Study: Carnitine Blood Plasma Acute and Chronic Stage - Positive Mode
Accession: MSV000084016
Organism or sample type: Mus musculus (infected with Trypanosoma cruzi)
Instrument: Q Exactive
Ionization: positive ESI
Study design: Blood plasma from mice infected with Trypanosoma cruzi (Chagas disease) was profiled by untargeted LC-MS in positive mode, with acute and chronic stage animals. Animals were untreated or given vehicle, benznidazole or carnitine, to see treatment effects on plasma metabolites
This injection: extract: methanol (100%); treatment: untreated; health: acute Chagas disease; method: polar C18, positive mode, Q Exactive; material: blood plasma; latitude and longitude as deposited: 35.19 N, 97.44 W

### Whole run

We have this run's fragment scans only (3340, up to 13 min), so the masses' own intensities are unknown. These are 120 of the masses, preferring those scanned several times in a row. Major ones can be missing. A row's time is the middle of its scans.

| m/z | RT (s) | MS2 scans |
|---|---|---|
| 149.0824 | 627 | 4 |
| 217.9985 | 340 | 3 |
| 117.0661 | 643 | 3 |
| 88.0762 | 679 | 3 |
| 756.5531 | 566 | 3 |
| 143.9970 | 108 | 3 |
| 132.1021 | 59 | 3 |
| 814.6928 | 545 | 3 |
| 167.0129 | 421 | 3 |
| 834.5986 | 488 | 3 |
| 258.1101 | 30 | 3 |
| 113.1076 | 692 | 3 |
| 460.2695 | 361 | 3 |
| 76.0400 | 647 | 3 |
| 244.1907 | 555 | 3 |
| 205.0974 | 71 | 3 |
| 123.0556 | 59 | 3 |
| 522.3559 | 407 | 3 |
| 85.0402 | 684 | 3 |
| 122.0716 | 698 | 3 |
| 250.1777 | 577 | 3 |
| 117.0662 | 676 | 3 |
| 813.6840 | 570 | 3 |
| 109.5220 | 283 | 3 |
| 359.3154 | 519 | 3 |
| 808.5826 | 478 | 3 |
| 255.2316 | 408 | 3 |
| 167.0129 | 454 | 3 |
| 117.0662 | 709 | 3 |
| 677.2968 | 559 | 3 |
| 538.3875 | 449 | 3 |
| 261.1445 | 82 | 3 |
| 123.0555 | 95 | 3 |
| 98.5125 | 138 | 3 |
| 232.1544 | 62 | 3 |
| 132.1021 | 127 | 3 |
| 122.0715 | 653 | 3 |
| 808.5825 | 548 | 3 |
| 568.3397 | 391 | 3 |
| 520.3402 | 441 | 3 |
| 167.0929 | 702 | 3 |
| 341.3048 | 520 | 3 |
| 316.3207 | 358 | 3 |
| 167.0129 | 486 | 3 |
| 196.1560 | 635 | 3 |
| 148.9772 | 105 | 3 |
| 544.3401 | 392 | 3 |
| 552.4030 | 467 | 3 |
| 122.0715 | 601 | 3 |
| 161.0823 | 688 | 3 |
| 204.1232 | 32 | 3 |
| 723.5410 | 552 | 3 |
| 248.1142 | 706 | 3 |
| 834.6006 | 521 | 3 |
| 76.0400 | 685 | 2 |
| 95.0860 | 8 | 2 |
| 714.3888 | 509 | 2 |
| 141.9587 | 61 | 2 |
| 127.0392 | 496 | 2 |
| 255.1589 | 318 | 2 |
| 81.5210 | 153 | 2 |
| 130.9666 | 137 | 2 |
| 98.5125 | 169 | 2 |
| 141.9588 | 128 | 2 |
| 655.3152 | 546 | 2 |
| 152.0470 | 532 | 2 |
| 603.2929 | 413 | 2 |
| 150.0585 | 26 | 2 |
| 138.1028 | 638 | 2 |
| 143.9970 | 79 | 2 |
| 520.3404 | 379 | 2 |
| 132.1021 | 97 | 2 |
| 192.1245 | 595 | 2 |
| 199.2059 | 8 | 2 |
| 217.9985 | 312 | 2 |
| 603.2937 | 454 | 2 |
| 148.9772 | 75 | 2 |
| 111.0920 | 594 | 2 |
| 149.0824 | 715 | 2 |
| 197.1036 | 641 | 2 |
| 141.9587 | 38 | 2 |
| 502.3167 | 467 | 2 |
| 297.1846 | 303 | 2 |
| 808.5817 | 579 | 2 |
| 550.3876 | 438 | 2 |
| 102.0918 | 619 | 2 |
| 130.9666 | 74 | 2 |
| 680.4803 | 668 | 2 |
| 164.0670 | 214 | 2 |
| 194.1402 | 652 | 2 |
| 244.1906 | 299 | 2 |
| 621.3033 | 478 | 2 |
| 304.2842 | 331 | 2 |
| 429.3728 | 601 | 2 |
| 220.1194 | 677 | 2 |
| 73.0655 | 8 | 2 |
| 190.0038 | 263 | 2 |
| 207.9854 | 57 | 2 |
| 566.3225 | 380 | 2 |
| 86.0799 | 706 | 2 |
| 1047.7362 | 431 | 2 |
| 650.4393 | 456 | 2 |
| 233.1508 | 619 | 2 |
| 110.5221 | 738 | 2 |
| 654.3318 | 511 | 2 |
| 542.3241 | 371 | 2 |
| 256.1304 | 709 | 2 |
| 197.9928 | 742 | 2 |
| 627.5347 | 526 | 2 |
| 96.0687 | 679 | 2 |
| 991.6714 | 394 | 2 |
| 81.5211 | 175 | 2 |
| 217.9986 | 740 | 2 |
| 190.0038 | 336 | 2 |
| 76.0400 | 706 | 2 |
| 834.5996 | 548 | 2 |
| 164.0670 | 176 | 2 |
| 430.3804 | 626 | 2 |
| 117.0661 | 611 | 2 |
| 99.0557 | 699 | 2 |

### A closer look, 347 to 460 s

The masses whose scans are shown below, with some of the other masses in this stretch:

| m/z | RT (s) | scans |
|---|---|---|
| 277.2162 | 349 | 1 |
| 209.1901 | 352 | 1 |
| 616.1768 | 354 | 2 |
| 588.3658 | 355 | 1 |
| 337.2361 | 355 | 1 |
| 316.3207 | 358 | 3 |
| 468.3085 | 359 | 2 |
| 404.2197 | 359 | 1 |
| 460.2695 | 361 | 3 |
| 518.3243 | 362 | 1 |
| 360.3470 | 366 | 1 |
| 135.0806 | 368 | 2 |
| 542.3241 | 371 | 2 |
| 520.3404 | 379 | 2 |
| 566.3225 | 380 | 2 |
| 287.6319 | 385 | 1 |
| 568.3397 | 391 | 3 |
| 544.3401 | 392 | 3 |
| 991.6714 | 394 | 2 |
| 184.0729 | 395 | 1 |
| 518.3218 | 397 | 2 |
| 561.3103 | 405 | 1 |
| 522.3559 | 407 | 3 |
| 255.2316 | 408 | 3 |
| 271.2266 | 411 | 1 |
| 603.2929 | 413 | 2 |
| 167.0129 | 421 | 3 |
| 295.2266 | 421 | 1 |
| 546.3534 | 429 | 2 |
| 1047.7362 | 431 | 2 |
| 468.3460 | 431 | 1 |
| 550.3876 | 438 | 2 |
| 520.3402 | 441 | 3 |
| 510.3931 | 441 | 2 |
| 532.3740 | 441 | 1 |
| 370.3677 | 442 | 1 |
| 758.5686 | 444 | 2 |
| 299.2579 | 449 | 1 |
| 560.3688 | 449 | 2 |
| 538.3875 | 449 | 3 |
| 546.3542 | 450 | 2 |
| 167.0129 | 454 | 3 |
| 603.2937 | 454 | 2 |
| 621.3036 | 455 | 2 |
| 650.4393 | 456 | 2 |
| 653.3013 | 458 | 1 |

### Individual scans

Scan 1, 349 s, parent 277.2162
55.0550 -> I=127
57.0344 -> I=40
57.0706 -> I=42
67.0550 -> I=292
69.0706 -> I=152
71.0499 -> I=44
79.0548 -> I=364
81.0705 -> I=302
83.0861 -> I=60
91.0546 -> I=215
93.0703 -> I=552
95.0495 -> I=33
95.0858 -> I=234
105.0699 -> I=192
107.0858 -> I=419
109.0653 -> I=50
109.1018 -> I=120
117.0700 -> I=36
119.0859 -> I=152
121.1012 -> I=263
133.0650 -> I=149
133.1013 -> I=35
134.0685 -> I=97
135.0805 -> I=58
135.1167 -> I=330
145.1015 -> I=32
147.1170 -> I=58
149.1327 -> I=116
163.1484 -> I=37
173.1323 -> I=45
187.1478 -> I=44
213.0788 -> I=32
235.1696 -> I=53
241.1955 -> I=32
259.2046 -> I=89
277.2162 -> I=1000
Assigned product ions: 135.1167 C10H15+, 107.0858 C8H11+, 93.0703 C7H9+, 79.0548 C6H7+. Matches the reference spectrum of FA 18:3;O: C18H30O3, ion [M+H-H2O]+.

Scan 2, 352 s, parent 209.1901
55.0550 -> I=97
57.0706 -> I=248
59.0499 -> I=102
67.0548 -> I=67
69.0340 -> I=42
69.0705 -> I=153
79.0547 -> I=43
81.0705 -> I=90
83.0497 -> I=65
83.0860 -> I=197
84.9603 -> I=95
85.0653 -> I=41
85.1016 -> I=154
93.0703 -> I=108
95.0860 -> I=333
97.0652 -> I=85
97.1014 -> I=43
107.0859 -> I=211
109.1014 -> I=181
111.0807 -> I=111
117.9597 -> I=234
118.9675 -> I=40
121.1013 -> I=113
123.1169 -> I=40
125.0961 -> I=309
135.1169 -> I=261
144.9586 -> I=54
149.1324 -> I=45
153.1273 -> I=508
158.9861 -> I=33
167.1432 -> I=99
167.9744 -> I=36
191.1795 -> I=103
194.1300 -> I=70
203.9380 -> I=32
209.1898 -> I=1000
Fragment formulas: 153.1273 C10H17O+, 135.1169 C10H15+, 125.0961 C8H13O+, 95.0860 C7H11+. The ion is C14H25O+.

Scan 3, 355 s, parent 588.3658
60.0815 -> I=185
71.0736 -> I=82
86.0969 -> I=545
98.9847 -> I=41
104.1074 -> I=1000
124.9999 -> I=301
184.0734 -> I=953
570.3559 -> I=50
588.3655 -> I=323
Assigned product ions: 570.3559 C30H53NO7P+, 184.0734 C5H15NO4P+, 124.9999 C2H6O4P+, 104.1074 C5H14NO+, 86.0969 C5H12N+, 60.0815 C3H10N+. Lipid PC 22:3 (C30H54NO8P, [M+H]+); chains and positions are not fixed.

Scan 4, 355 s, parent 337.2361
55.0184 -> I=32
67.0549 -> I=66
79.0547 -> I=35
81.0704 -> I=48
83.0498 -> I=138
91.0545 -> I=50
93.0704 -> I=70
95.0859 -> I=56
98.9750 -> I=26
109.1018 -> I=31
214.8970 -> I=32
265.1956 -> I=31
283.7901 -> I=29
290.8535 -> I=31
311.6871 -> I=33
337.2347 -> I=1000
Low-mass fragments fit 95.0859 C7H11+, 93.0704 C7H9+, 91.0545 C7H7+, 83.0498 C5H7O+, 67.0549 C5H7+. Possible markers: 91.0545 (benzyl or tropylium). Tentative formulas, best first: C20H33O4+ 0.34. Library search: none.

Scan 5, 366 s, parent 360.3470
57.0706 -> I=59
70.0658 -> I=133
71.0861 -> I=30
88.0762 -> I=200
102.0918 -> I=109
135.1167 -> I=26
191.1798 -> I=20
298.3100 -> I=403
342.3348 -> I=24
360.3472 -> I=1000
Peaks explained: 298.3100 C19H40NO+, 88.0762 C4H10NO+. Likely formula C21H45NO3 ([M+H]+, ion C21H46NO3+). Likely class: Organonitrogen compounds.
Structure candidates for C21H45NO3 [M+H]+, most likely first:
CCCCCCCCCCCCCCCN(CCO)CCOCCO (in silico) (0.22)
none of these (0.78)

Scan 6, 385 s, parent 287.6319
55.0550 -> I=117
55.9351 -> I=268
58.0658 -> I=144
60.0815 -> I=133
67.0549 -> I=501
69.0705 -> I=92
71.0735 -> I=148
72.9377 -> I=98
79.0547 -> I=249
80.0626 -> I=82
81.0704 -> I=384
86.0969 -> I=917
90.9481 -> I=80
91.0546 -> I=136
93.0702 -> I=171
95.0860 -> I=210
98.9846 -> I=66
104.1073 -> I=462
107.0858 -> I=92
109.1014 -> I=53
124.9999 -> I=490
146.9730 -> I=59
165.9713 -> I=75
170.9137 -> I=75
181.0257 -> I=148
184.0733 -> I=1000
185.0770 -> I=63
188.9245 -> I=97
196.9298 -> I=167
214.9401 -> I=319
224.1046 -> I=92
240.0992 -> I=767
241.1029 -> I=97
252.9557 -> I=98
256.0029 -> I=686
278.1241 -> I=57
Low-mass fragments fit 86.0969 C5H12N+, 81.0704 C6H9+, 79.0547 C6H7+, 67.0549 C5H7+, 58.0658 C3H8N+. No formula scored well. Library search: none.

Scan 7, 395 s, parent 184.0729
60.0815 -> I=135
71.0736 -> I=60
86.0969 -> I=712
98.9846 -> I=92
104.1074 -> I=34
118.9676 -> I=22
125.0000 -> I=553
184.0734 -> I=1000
Fragment formulas: 125.0000 C2H6O4P+, 86.0969 C5H12N+. The ion is C5H15NO4P+. May be an in-source fragment.

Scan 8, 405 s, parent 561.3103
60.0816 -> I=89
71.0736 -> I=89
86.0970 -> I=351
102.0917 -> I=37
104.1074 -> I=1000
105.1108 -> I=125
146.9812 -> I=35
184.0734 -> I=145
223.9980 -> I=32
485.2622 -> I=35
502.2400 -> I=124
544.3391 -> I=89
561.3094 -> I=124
Losses from the precursor: C3H9N to 502.2400. Low-mass fragments fit 104.1074 C5H14NO+, 86.0970 C5H12N+, 60.0816 C3H10N+. Possible markers: 104.1074 (choline). No formula scored well. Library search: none.

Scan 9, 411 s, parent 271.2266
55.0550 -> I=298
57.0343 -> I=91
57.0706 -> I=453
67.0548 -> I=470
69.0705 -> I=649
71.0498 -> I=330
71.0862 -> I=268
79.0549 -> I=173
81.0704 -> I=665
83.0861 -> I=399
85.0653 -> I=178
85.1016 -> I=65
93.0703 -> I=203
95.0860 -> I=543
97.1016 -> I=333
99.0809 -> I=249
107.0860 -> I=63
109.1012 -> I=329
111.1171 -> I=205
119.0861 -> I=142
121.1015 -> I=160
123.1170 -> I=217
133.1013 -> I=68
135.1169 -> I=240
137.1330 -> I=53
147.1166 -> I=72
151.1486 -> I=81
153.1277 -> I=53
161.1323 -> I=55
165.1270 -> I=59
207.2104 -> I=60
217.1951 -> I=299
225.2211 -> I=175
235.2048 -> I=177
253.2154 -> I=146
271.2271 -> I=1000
Fragment formulas: 81.0704 C6H9+, 69.0705 C5H9+. The ion is C16H31O3+.

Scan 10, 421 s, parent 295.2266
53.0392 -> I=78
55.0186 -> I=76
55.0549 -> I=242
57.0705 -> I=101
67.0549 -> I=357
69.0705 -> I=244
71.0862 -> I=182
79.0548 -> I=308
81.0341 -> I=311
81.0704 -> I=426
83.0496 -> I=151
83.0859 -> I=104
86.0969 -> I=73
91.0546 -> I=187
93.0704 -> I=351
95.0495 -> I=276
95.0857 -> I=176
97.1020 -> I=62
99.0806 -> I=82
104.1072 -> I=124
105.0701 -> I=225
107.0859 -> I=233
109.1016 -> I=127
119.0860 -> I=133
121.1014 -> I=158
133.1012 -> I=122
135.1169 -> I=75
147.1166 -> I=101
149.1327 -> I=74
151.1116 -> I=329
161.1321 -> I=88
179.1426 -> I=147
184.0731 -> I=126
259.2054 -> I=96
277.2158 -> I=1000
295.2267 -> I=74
The ion is C18H31O3+.

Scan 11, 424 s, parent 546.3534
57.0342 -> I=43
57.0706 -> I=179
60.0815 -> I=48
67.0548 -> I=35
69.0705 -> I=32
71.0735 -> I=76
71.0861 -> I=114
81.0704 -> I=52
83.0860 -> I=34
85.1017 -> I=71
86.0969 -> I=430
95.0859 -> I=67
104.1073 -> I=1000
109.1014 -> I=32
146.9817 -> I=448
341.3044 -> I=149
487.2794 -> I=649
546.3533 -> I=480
LPC 18:0, C26H54NO7P, [M+Na]+ (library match).

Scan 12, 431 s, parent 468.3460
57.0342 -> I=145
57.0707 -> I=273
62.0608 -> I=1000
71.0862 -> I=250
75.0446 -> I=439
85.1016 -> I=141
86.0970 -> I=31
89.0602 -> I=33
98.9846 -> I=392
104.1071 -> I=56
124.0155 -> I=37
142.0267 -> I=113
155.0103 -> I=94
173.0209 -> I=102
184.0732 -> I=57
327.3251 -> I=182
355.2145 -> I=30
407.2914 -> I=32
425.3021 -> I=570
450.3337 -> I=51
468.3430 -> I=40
Fragment formulas: 425.3021 C21H46O6P+, 98.9846 H4O4P+, 75.0446 C3H7O2+, 71.0862 C5H11+, 62.0608 C2H8NO+, 57.0707 C4H9+. The ion is C23H51NO6P+. May be an in-source fragment.

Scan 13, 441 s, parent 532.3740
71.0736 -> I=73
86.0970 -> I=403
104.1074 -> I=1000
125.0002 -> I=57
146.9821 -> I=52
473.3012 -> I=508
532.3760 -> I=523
Neutral losses: C3H9N (trimethylamine) to 473.3012. Marker ions: 104.1074 choline. C26H56NO6P, seen as [M+Na]+: LPC O-18:0.

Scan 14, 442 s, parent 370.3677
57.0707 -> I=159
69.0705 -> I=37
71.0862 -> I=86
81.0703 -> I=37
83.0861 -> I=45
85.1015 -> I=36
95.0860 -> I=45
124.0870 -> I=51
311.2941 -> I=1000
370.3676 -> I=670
Losses from the precursor: C3H9N to 311.2941. Fragment formulas: 311.2941 C20H39O2+, 57.0707 C4H9+. Likely Choline stearate, CCCCCCCCCCCCCCCCCC(=O)OCC[N+](C)(C)C or a close isomer (C23H48NO2, [M]+).

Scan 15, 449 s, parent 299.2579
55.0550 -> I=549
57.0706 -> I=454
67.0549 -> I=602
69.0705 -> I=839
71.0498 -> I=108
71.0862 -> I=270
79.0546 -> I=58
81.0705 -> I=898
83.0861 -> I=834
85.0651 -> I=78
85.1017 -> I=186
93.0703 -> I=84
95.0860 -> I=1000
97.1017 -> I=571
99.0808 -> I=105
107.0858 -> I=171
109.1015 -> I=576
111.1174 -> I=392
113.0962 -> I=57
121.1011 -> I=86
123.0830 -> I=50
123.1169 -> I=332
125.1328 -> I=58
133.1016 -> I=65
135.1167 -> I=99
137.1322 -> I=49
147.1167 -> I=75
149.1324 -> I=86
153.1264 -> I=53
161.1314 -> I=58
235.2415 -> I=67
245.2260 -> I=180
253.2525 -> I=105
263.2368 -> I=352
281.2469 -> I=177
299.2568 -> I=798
[M+H-H2O]+, C18H36O4, CCCCCCCCC(O)C(O)CCCCCCCC(=O)O, 9,10-Dihydroxystearic acid [level 2] Shorthand FA 18:0;O2. Chain, branch and double-bond positions are not determined.

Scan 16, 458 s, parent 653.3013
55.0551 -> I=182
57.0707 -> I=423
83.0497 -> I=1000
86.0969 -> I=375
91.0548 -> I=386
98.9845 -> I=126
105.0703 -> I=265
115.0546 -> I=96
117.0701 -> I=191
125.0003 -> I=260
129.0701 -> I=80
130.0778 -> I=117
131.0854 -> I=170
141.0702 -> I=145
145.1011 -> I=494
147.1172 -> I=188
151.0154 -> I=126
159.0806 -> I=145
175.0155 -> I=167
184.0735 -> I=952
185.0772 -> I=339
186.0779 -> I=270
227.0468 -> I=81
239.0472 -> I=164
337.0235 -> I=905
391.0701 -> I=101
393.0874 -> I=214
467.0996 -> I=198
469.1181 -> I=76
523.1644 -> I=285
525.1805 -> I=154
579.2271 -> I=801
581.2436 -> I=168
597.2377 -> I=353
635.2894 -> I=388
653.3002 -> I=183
Assigned product ions: 635.2894 C34H40FN4O7+, 579.2271 C30H32FN4O7+, 337.0235 C12H6FN4O7+, 145.1011 C11H13+, 83.0497 C5H7O+, 57.0707 C4H9+. Ion C34H42FN4O8+; neutral C34H41FN4O8, RDBE 16; structure open.

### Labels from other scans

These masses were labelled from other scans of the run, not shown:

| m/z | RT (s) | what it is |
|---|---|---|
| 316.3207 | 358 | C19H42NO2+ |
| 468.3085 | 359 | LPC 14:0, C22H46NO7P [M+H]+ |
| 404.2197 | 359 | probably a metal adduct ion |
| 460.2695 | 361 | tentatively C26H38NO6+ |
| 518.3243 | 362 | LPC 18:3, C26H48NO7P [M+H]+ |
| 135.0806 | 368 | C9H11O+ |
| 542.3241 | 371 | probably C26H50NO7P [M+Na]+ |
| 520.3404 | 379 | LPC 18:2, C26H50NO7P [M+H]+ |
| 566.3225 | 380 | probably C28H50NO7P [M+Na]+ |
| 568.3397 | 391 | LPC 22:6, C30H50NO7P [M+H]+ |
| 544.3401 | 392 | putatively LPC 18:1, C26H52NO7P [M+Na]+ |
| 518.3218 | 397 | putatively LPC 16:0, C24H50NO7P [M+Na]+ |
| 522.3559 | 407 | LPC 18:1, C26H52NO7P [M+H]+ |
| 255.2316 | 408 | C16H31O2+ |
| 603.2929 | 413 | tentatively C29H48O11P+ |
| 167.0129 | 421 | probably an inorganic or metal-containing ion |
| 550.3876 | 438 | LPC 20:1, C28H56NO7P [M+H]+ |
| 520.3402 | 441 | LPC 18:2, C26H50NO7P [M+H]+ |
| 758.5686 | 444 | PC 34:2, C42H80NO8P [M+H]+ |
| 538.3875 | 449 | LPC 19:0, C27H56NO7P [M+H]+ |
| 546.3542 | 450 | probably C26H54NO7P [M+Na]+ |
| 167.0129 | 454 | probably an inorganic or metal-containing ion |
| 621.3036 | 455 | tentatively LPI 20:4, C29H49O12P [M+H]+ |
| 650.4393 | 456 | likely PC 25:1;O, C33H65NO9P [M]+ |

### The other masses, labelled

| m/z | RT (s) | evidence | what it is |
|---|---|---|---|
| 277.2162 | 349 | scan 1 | putatively FA 18:3;O, C18H30O3 [M+H-H2O]+ |
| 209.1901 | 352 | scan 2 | C14H25O+ |
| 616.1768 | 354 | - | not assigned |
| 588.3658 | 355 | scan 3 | PC 22:3, C30H54NO8P [M+H]+ |
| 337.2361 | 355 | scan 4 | not assigned |
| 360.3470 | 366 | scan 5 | probably C21H45NO3 [M+H]+ |
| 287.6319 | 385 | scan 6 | not assigned |
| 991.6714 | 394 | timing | probably [2M+H]+ of the molecule that gives 518.3218 (putatively LPC 16:0) |
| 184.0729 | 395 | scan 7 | C5H15NO4P+ |
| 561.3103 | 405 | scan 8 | not assigned |
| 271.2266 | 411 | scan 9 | C16H31O3+ |
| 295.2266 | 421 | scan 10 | C18H31O3+ |
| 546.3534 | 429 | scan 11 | putatively LPC 18:0, C26H54NO7P [M+Na]+ |
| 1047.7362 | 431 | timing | probably [2M+H]+ of the molecule that gives 546.3534 (putatively LPC 18:0) |
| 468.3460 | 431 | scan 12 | C23H51NO6P+ |
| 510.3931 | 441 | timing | probably [M+H]+ of the molecule that gives 532.3740 (putatively LPC O-18:0) |
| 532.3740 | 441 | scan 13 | putatively LPC O-18:0, C26H56NO6P [M+Na]+ |
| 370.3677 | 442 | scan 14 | likely Choline stearate or an isomer, C23H48NO2 [M]+ |
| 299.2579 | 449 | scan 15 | putatively 9,10-Dihydroxystearic acid or an isomer, C18H36O4 [M+H-H2O]+ |
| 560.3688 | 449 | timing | probably [M+Na]+ of the molecule that gives 538.3875 (LPC 19:0) |
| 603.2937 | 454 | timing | probably [M+H-H2O]+ of the molecule that gives 621.3036 (tentatively LPI 20:4) |
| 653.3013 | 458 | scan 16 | C34H42FN4O8+ |

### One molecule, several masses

- At 397 s, 2 masses probably come from one molecule, putatively LPC 16:0 (C24H50NO7P): 518.3218 [M+Na]+ and 991.6714 [2M+H]+.
- At 429 s, 2 masses probably come from one molecule, putatively LPC 18:0 (C26H54NO7P): 546.3534 [M+Na]+ and 1047.7362 [2M+H]+.
- At 441 s, 2 masses probably come from one molecule, putatively LPC O-18:0 (C26H56NO6P): 532.3740 [M+Na]+ and 510.3931 [M+H]+.
- At 449 s, 2 masses probably come from one molecule, LPC 19:0 (C27H56NO7P): 538.3875 [M+H]+ and 560.3688 [M+Na]+.
- At 455 s, 2 masses probably come from one molecule, tentatively LPI 20:4 (C29H49O12P): 621.3036 [M+H]+ and 603.2937 [M+H-H2O]+.